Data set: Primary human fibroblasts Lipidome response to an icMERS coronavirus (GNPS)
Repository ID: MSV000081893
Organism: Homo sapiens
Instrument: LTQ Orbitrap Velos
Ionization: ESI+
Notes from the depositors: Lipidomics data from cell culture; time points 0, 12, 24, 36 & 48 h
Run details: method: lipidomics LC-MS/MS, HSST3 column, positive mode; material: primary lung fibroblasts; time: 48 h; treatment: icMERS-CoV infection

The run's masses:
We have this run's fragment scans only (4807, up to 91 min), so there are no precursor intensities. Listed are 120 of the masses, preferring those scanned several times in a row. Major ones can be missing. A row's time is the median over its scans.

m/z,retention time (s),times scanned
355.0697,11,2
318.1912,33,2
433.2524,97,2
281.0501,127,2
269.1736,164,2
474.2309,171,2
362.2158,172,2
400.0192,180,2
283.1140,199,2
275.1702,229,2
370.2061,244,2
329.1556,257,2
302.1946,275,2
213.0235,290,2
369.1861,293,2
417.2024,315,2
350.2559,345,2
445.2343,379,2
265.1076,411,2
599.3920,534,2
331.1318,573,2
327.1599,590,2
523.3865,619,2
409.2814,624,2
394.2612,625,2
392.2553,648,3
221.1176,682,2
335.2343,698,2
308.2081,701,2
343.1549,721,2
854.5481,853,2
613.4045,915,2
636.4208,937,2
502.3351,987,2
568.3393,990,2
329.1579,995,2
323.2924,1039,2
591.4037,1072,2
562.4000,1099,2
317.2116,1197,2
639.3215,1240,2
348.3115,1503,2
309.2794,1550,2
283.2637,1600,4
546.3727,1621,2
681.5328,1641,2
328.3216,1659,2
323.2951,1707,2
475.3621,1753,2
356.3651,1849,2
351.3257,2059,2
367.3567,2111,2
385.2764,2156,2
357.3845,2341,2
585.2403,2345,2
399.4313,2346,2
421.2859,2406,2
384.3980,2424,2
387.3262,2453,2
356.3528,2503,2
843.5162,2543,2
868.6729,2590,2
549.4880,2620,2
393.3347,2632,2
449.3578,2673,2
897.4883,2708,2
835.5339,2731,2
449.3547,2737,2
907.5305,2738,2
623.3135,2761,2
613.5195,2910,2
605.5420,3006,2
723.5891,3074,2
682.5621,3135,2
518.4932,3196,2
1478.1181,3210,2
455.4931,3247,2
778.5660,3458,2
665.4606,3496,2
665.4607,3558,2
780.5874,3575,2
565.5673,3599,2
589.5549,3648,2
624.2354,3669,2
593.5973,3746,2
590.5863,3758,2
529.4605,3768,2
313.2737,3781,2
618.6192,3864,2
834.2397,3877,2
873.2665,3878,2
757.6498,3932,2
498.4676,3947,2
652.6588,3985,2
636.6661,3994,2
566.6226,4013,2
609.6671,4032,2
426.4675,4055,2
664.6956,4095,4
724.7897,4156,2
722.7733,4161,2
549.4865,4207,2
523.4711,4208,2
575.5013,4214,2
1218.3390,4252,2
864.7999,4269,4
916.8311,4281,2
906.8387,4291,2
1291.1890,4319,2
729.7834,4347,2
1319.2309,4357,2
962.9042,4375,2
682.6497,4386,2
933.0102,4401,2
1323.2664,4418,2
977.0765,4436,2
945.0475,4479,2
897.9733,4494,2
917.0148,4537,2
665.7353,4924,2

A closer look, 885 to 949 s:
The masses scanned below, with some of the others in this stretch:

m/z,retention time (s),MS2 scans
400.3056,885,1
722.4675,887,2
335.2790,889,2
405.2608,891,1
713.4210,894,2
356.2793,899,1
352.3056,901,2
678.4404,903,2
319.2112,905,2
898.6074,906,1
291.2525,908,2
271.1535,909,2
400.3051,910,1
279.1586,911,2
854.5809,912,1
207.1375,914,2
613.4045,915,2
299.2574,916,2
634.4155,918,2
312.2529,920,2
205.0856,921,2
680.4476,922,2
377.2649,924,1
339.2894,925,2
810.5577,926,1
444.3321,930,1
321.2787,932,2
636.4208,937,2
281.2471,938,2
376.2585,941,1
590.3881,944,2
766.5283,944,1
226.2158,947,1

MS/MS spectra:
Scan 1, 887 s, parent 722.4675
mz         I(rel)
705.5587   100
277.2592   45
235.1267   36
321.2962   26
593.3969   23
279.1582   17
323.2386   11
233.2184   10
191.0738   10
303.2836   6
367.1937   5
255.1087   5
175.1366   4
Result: The ion is C36H68NO13+. This scan alone may not settle the call. Some main peaks are unassigned, so the spectrum may be mixed.

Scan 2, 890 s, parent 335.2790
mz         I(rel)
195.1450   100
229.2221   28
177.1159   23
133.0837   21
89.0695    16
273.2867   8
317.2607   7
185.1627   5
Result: The ion is C18H39O5+. This scan alone may not settle the call. Some main peaks are unassigned, so the spectrum may be mixed.

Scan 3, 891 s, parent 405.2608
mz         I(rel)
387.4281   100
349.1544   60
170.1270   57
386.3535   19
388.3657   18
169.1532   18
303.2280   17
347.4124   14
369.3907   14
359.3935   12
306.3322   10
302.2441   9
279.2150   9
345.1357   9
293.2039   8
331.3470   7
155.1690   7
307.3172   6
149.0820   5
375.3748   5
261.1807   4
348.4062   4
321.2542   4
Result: The ion is C22H38NaO5+. This ion alone may not settle the call.

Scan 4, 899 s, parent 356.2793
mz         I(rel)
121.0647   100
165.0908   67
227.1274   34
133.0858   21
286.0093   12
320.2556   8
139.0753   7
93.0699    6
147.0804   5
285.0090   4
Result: Tentatively CC(C)(C)CC(C)(C)c1ccc(OCCOCCOCCO)cc1 or a related isomer (C20H34O4, [M+NH4]+).
Fragment ions:
227.1274 C12H19O4+
165.0908 C10H13O2+
147.0804 C10H11O+
139.0753 C8H11O2+
121.0647 C8H9O+
93.0699 C7H9+
Ranked candidates for C20H34O4 [M+NH4]+:
CC(C)(C)CC(C)(C)c1ccc(OCCOCCOCCO)cc1 (45%)
CCCCCC(C)(C)c1ccc(OCCOCCOCCO)cc1 (6%)
other (49%)

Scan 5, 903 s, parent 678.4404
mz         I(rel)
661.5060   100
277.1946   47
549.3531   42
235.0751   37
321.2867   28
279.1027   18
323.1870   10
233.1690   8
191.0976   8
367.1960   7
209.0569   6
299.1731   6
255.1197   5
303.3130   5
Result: The ion is C34H64NO12+. This scan alone may not settle the call.
Fragment ions:
367.1960 C16H31O9+
323.1870 C18H27O5+
279.1027 C18H15O3+
277.1946 C21H25+
235.0751 C16H11O2+

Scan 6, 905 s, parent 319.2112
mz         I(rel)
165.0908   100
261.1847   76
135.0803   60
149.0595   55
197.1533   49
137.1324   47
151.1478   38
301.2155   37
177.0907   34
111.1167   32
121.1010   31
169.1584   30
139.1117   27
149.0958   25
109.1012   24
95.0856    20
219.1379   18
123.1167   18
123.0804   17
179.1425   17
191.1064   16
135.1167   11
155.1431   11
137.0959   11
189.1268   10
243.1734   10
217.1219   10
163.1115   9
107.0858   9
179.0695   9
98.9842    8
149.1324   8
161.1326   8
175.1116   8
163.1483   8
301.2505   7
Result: Fragments with one fitting formula: 163.1483 C12H19+, 161.1326 C12H17+, 151.1478 C11H19+, 149.1324 C11H17+, 137.1324 C10H17+, 135.1167 C10H15+, 123.1167 C9H15+, 121.1010 C9H13+, 111.1167 C8H15+, 109.1012 C8H13+, 107.0858 C8H11+, 95.0856 C7H11+. No confident formula. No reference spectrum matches.

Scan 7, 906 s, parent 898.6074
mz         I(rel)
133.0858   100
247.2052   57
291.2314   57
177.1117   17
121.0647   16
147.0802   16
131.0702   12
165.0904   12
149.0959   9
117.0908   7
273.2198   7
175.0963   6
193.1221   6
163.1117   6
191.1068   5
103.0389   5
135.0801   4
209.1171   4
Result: Tentatively CCCCCCCCCc1ccc(OCCOCCOCCOCCOCCOCCOCCOCCOCCOCCOCCOCCOCCOCCOCCO)cc1 or a related isomer (C45H84O16, [M+NH4]+). This scan alone may not settle the call.
Fragment ions:
291.2314 C19H31O2+
273.2198 C19H29O+
247.2052 C17H27O+
209.1171 C12H17O3+
193.1221 C12H17O2+
191.1068 C12H15O2+
177.1117 C8H17O4+
175.0963 C8H15O4+
165.0904 C10H13O2+
163.1117 C11H15O+
149.0959 C10H13O+
147.0802 C10H11O+
135.0801 C9H11O+
133.0858 C6H13O3+
131.0702 C6H11O3+
121.0647 C8H9O+
117.0908 C6H13O2+
103.0389 C4H7O3+
Ranked candidates for C45H84O16 [M+NH4]+:
CCCCCCCCCc1ccc(OCCOCCOCCOCCOCCOCCOCCOCCOCCOCCOCCOCCOCCOCCOCCO)cc1 (18%)
CCCCCC(C)(CC)c1ccc(OCCOCCOCCOCCOCCOCCOCCOCCOCCOCCOCCOCCOCCOCCOCCO)cc1 (3%)
other (79%)

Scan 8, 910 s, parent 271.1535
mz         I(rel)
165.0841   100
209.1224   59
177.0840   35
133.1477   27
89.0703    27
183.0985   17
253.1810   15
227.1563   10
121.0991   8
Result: Ion formula probably C14H23O5+. This scan alone may not settle the call. Some main peaks are unassigned, so the spectrum may be mixed.

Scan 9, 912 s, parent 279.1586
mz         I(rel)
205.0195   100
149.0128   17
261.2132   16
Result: The ion is C16H23O4+. This scan alone may not settle the call. Some main peaks are unassigned, so the spectrum may be mixed.

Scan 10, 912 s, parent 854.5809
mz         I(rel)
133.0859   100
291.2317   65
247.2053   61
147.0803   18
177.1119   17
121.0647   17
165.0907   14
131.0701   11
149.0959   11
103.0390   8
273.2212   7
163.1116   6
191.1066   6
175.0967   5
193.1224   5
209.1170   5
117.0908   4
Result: Tentatively CCCCCCCCCc1ccc(OCCOCCOCCOCCOCCOCCOCCOCCOCCOCCOCCOCCOCCOCCO)cc1 or a related isomer (C43H80O15, [M+NH4]+).
Fragment ions:
291.2317 C19H31O2+
273.2212 C19H29O+
247.2053 C17H27O+
209.1170 C12H17O3+
193.1224 C12H17O2+
191.1066 C12H15O2+
177.1119 C8H17O4+
175.0967 C8H15O4+
165.0907 C10H13O2+
163.1116 C11H15O+
149.0959 C10H13O+
147.0803 C10H11O+
133.0859 C6H13O3+
131.0701 C6H11O3+
121.0647 C8H9O+
117.0908 C6H13O2+
103.0390 C4H7O3+
Ranked candidates for C43H80O15 [M+NH4]+:
CCCCCCCCCc1ccc(OCCOCCOCCOCCOCCOCCOCCOCCOCCOCCOCCOCCOCCOCCO)cc1 (15%)
CCC(C)CCC(CC)c1ccc(OCCOCCOCCOCCOCCOCCOCCOCCOCCOCCOCCOCCOCCOCCO)cc1 (4%)
CCCCCCC(C)(C)c1ccc(OCCOCCOCCOCCOCCOCCOCCOCCOCCOCCOCCOCCOCCOCCO)cc1 (3%)
other (78%)

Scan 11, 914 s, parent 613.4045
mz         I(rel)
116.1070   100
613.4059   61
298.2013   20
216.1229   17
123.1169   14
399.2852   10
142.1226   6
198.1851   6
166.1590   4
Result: Likely formula C32H56N2O9 ([M+H]+, ion C32H57N2O9+).
Fragment ions:
613.4059 C32H57N2O9+ (precursor)
399.2852 C21H39N2O5+
298.2013 C16H28NO4+
216.1229 C10H18NO4+
198.1851 C12H24NO+
166.1590 C11H20N+
142.1226 C8H16NO+
123.1169 C9H15+
116.1070 C6H14NO+

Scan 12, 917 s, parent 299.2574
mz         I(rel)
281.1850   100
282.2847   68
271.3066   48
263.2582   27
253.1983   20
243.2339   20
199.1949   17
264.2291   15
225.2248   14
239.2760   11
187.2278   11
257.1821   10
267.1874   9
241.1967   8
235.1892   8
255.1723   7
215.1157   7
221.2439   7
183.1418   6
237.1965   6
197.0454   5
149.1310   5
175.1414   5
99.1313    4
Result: Ion formula probably C18H35O3+. This scan alone may not settle the call. Some main peaks are unassigned, so the spectrum may be mixed.

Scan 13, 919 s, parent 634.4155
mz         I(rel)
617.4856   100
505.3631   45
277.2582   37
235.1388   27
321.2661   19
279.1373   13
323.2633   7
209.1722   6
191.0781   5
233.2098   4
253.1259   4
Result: The ion is C32H60NO11+. This scan alone may not settle the call. Some main peaks are unassigned, so the spectrum may be mixed.

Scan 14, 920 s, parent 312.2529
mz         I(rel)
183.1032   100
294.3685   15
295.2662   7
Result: Ion formula probably C18H34NO3+. This scan alone may not settle the call.

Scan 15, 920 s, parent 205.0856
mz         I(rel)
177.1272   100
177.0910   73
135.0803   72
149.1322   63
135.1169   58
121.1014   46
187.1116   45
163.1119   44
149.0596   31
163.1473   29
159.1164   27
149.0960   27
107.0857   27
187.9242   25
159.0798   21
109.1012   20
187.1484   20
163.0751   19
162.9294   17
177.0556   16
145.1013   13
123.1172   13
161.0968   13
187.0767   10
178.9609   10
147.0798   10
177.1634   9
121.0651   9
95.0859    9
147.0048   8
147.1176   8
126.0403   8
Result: The ion is C12H13O3+.

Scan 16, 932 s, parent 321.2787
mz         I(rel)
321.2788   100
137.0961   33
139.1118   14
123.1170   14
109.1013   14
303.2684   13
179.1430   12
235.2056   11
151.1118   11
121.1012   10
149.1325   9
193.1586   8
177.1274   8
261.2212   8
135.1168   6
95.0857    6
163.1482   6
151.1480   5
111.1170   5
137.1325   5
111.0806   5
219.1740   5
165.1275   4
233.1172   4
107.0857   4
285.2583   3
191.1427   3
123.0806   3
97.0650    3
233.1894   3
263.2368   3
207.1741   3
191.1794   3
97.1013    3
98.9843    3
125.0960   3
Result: Likely formula C21H36O2 ([M+H]+, ion C21H37O2+).
Fragment ions:
321.2788 C21H37O2+ (precursor)
303.2684 C21H35O+ loss of H2O
285.2583 C21H33+ loss of 2 H2O
263.2368 C18H31O+ loss of C3H6O
261.2212 C18H29O+ loss of C3H8O
235.2056 C16H27O+ loss of C5H10O
233.1894 C16H25O+ loss of C5H12O
219.1740 C15H23O+
207.1741 C14H23O+
193.1586 C13H21O+
191.1794 C14H23+
191.1427 C13H19O+
179.1430 C12H19O+
177.1274 C12H17O+
165.1275 C11H17O+
163.1482 C12H19+
151.1480 C11H19+
151.1118 C10H15O+
149.1325 C11H17+
139.1118 C9H15O+
137.1325 C10H17+
137.0961 C9H13O+
135.1168 C10H15+
125.0960 C8H13O+
123.1170 C9H15+
123.0806 C8H11O+
121.1012 C9H13+
111.1170 C8H15+
111.0806 C7H11O+
109.1013 C8H13+
107.0857 C8H11+
97.1013 C7H13+
97.0650 C6H9O+
95.0857 C7H11+

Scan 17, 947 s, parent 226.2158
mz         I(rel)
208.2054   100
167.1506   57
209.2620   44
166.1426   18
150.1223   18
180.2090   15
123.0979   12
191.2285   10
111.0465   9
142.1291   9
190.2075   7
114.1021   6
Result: Ion formula probably C14H28NO+. Some main peaks are unassigned, so the spectrum may be mixed.

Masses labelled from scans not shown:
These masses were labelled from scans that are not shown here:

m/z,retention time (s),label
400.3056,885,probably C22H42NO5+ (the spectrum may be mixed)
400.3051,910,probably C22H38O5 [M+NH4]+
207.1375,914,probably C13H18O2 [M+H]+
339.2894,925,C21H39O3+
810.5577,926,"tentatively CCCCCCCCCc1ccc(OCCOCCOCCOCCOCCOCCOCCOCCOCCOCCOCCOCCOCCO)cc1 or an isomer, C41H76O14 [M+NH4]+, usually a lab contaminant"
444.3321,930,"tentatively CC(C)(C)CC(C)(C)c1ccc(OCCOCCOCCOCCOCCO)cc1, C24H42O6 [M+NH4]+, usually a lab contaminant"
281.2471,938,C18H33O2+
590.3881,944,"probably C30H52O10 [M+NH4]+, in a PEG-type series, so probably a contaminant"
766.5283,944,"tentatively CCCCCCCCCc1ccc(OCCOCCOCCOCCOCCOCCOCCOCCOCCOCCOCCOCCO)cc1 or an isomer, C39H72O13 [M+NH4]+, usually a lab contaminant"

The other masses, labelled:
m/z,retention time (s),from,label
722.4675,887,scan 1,"probably C36H68NO13+ (the spectrum may be mixed), in a PEG-type series, so probably a contaminant"
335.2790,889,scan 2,probably C18H39O5+ (the spectrum may be mixed)
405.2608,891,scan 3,probably C22H38NaO5+
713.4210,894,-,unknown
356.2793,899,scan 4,"tentatively CC(C)(C)CC(C)(C)c1ccc(OCCOCCOCCO)cc1 or an isomer, C20H34O4 [M+NH4]+, usually a lab contaminant"
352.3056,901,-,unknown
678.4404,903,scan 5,"probably C34H64NO12+, in a PEG-type series, so probably a contaminant"
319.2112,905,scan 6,unknown
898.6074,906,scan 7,"tentatively CCCCCCCCCc1ccc(OCCOCCOCCOCCOCCOCCOCCOCCOCCOCCOCCOCCOCCOCCOCCO)cc1 or an isomer, C45H84O16 [M+NH4]+, usually a lab contaminant"
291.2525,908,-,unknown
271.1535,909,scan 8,tentatively C14H23O5+ (the spectrum may be mixed)
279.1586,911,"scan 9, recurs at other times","probably C16H23O4+ (the spectrum may be mixed) (perhaps background, or a peak's tail)"
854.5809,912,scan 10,"tentatively CCCCCCCCCc1ccc(OCCOCCOCCOCCOCCOCCOCCOCCOCCOCCOCCOCCOCCOCCO)cc1 or an isomer, C43H80O15 [M+NH4]+, usually a lab contaminant"
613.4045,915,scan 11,probably C32H56N2O9 [M+H]+
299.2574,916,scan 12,tentatively C18H35O3+ (the spectrum may be mixed)
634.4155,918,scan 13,"probably C32H60NO11+ (the spectrum may be mixed), in a PEG-type series, so probably a contaminant"
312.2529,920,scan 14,tentatively C18H34NO3+
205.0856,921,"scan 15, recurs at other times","probably C12H13O3+ (perhaps background, or a peak's tail)"
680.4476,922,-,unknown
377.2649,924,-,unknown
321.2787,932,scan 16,probably C21H36O2 [M+H]+
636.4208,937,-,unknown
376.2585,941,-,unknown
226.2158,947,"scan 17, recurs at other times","tentatively C14H28NO+ (the spectrum may be mixed) (perhaps background, or a peak's tail)"